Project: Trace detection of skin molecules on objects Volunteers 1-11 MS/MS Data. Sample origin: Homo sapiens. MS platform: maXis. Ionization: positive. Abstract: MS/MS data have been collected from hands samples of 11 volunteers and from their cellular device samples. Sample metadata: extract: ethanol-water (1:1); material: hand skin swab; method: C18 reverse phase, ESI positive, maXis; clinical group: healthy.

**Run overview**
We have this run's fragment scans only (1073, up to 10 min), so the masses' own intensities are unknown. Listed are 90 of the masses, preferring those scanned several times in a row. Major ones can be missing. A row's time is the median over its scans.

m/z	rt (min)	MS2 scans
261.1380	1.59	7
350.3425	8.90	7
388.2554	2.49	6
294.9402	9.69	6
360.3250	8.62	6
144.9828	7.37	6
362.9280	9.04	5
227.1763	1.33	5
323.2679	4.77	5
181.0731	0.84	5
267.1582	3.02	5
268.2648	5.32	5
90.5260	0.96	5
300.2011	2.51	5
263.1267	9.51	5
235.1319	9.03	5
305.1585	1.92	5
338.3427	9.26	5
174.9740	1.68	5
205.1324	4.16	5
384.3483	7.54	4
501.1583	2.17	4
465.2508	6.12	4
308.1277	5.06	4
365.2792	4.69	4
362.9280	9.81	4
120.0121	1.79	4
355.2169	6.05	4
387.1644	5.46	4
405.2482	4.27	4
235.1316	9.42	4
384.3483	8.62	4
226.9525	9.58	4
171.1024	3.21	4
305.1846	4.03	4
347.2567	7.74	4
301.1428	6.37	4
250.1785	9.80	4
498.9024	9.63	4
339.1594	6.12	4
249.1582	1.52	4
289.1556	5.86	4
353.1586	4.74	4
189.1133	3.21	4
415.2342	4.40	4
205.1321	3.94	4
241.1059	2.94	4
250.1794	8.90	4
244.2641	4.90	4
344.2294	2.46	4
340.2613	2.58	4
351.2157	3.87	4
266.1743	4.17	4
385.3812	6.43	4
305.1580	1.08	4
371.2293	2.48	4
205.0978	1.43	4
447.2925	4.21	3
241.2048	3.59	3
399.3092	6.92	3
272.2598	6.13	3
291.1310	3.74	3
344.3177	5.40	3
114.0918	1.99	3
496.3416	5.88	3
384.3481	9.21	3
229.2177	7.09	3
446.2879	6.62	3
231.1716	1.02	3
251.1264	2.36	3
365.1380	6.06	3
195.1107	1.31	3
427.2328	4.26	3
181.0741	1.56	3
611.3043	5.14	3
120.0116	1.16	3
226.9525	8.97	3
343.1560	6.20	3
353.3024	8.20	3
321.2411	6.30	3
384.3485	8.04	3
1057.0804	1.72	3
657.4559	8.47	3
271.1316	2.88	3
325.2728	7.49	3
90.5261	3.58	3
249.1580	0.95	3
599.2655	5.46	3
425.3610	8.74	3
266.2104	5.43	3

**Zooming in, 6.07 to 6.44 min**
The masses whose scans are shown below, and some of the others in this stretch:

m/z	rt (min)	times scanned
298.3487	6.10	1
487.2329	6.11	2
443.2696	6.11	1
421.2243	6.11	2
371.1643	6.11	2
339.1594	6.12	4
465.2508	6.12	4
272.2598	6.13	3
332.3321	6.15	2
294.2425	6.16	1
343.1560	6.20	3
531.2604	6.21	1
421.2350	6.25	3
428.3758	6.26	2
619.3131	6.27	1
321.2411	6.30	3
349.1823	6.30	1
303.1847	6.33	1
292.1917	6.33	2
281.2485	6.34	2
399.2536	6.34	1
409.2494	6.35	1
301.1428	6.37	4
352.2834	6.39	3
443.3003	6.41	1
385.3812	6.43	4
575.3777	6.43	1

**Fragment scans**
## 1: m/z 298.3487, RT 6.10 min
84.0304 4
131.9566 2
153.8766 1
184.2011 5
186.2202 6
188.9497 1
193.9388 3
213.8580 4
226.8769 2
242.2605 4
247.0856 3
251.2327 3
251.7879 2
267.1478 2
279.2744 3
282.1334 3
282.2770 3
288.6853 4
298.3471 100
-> Tentative composition C20H44N+.

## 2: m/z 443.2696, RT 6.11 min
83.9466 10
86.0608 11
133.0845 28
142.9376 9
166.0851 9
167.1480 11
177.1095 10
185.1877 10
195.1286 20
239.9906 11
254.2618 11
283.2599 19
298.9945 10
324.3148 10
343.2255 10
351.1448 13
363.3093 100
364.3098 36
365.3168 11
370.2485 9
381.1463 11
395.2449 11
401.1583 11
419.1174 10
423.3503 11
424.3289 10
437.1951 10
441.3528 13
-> Losses from the precursor: SO3 to 363.3093. Fragments with one fitting formula: 86.0608 C4H8NO+. No formula scored well. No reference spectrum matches.

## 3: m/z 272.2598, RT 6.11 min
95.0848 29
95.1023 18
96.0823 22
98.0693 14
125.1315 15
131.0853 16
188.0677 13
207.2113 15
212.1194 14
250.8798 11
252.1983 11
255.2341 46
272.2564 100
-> Tentative composition C16H34NO2+.

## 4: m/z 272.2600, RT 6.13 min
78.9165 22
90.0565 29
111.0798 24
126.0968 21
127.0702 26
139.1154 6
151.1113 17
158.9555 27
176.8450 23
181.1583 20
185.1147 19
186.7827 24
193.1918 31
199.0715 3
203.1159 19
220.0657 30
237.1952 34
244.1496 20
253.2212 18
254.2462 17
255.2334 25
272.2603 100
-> Composition C16H34NO2+; not identified further. Some main peaks are unassigned, so the spectrum may be mixed.

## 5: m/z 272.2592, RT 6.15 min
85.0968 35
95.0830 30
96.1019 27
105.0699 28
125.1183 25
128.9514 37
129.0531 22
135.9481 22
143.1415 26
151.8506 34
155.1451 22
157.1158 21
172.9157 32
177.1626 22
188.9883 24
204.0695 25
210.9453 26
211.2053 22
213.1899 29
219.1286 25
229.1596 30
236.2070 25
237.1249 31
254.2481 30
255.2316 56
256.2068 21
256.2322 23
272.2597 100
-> Tentative composition C16H34NO2+. Some main peaks are unassigned, so the spectrum may be mixed.

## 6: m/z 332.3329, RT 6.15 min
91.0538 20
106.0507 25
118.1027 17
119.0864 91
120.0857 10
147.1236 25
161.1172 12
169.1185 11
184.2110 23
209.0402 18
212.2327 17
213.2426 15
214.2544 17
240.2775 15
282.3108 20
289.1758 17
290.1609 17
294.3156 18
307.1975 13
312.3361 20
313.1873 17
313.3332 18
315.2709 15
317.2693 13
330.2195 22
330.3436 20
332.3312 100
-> Composition C23H42N+; not identified further. This scan alone may not settle the call. Some main peaks are unassigned, so the spectrum may be mixed.

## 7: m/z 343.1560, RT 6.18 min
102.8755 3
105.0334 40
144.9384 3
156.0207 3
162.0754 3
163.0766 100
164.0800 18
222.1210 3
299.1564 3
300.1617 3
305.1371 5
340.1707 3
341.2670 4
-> Tentative composition C20H23O5+. This scan alone may not settle the call.

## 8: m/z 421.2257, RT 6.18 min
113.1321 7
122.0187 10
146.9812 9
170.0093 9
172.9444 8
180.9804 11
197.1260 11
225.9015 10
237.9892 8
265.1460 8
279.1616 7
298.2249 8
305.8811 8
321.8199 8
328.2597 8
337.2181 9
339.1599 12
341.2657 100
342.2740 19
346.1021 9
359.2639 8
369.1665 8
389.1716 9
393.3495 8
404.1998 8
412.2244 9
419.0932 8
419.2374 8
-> Tentative composition C18H38NaO7S+. This scan alone may not settle the call. Estimated probability 0.67.
Candidates for C18H38O7S [M+Na]+, with the chance of each:
- 0.33 2-[2-(2-dodecoxyethoxy)ethoxy]ethyl hydrogen sulfate, CCCCCCCCCCCCOCCOCCOCCOS(=O)(=O)O
- 0.67 not listed
Peak assignments:
- 341.2657 C18H38NaO4+
- 279.1616 C13H27O4S+
- 265.1460 C12H25O4S+
- 113.1321 C8H17+

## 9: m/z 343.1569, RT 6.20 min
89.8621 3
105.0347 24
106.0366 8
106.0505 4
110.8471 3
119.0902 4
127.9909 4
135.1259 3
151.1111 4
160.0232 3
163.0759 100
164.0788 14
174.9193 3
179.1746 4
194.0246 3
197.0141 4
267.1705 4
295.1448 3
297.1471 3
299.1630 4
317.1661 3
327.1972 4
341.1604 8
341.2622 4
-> [M+H]+ of C20H22O5; best candidate, uncertain: Di(propylene glycol) dibenzoate, CC(COCC(C)OC(=O)c1ccccc1)OC(=O)c1ccccc1. This scan alone may not settle the call. Estimated probability 0.52.
Candidates for C20H22O5 [M+H]+, with the chance of each:
- 0.52 Di(propylene glycol) dibenzoate, CC(COCC(C)OC(=O)c1ccccc1)OC(=O)c1ccccc1
- 0.19 2-(2-benzoyloxypropoxy)propyl benzoate, CC(COC(=O)c1ccccc1)OCC(C)OC(=O)c1ccccc1
- 0.07 3-(3-benzoyloxypropoxy)propyl benzoate, O=C(OCCCOCCCOC(=O)c1ccccc1)c1ccccc1
- 0.22 not listed
Peak assignments:
- 163.0759 C10H11O2+
- 151.1111 C10H15O+

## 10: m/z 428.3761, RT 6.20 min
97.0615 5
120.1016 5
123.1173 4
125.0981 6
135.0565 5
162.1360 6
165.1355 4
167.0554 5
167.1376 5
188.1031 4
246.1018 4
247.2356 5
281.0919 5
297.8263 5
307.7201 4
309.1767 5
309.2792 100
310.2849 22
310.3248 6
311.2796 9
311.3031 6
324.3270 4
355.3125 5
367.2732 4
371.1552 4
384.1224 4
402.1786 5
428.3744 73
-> Composition C25H50NO4+; not identified further. Estimated probability 0.97.
Peak assignments:
- 428.3744 C25H50NO4+ (precursor)
- 324.3270 C21H42NO+
- 309.2792 C20H37O2+
- 123.1173 C9H15+
- 120.1016 C5H14NO2+

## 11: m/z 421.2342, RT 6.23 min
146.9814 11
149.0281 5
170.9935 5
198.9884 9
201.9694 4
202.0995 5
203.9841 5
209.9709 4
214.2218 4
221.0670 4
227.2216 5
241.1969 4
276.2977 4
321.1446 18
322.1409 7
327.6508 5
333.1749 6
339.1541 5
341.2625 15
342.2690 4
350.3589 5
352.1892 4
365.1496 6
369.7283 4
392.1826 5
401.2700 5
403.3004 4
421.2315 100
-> [M+Na]+ of C18H39O7P; best candidate, uncertain: Tri(butoxyethyl)phosphate, CCCCOCCOP(=O)(OCCOCCCC)OCCOCCCC.

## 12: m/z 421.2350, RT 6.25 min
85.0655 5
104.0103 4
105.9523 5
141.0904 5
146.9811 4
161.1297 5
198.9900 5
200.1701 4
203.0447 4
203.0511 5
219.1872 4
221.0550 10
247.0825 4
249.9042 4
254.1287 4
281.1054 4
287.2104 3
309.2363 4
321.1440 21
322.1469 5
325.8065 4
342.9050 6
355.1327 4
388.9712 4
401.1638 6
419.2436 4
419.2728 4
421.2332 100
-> [M+Na]+ of C18H39O7P; best candidate, uncertain: Tri(butoxyethyl)phosphate, CCCCOCCOP(=O)(OCCOCCCC)OCCOCCCC.

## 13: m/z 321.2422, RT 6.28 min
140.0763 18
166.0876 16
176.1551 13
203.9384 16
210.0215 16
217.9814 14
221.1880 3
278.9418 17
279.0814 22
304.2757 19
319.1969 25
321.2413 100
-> Tentative composition C18H34NaO3+. This ion alone may not settle the call.

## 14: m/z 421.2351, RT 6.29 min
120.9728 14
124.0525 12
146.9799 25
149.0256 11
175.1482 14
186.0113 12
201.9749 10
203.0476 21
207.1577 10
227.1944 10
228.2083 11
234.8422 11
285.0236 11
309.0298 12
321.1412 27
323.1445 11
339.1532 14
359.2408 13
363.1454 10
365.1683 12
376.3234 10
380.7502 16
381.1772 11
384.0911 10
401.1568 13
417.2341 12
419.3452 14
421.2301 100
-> Tentative composition C18H39NaO7P+. This scan alone may not settle the call.

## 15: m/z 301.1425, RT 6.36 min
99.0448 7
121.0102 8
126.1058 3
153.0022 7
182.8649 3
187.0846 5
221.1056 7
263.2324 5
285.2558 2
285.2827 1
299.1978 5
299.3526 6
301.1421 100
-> Tentative composition C16H22NaO4+. This scan alone may not settle the call.

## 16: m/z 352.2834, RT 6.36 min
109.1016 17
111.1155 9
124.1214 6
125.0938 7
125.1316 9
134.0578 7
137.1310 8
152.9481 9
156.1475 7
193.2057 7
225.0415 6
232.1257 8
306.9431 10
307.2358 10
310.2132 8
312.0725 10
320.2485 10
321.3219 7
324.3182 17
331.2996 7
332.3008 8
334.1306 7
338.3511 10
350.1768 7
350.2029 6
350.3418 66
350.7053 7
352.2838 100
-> Tentative composition C19H39NNaO3+. This ion alone may not settle the call.

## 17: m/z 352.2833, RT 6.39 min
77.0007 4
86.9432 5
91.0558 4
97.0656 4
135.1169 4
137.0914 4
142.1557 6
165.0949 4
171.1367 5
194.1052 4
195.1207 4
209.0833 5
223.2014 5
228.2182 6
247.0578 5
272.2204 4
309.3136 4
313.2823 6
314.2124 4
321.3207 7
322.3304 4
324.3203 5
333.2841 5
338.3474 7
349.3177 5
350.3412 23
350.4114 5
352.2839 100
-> Fragments with one fitting formula: 135.1169 C10H15+, 97.0656 C6H9O+. No formula scored well. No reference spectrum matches.

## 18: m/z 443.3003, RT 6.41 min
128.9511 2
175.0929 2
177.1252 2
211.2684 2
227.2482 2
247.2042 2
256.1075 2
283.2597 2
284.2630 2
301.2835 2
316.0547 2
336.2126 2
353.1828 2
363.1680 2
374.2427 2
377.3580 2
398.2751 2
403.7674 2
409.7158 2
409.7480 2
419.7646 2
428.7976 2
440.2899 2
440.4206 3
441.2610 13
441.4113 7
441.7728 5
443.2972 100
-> Losses from the precursor: CH3NO to 398.2751. No formula scored well. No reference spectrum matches.

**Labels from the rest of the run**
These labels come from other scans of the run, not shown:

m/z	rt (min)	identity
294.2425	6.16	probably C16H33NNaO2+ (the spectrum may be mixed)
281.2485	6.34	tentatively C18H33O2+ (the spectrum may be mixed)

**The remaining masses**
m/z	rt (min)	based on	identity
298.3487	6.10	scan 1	tentatively C20H44N+
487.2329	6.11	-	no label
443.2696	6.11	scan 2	no label
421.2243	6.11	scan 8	tentatively C18H38NaO7S+
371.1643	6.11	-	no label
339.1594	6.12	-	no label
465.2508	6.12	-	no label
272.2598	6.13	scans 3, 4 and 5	tentatively C16H34NO2+
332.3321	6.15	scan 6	probably C23H42N+ (the spectrum may be mixed)
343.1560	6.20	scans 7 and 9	tentatively Di(propylene glycol) dibenzoate, C20H22O5 [M+H]+, usually a lab contaminant
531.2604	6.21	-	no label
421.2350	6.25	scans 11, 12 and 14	tentatively Tri(butoxyethyl)phosphate, C18H39O7P [M+Na]+, usually a lab contaminant
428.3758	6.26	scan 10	C25H50NO4+
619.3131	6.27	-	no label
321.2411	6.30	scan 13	tentatively C18H34NaO3+
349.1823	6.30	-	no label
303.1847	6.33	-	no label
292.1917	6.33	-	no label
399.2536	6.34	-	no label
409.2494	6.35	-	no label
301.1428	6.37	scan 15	tentatively C16H22NaO4+
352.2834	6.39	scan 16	tentatively C19H39NNaO3+
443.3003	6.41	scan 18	no label
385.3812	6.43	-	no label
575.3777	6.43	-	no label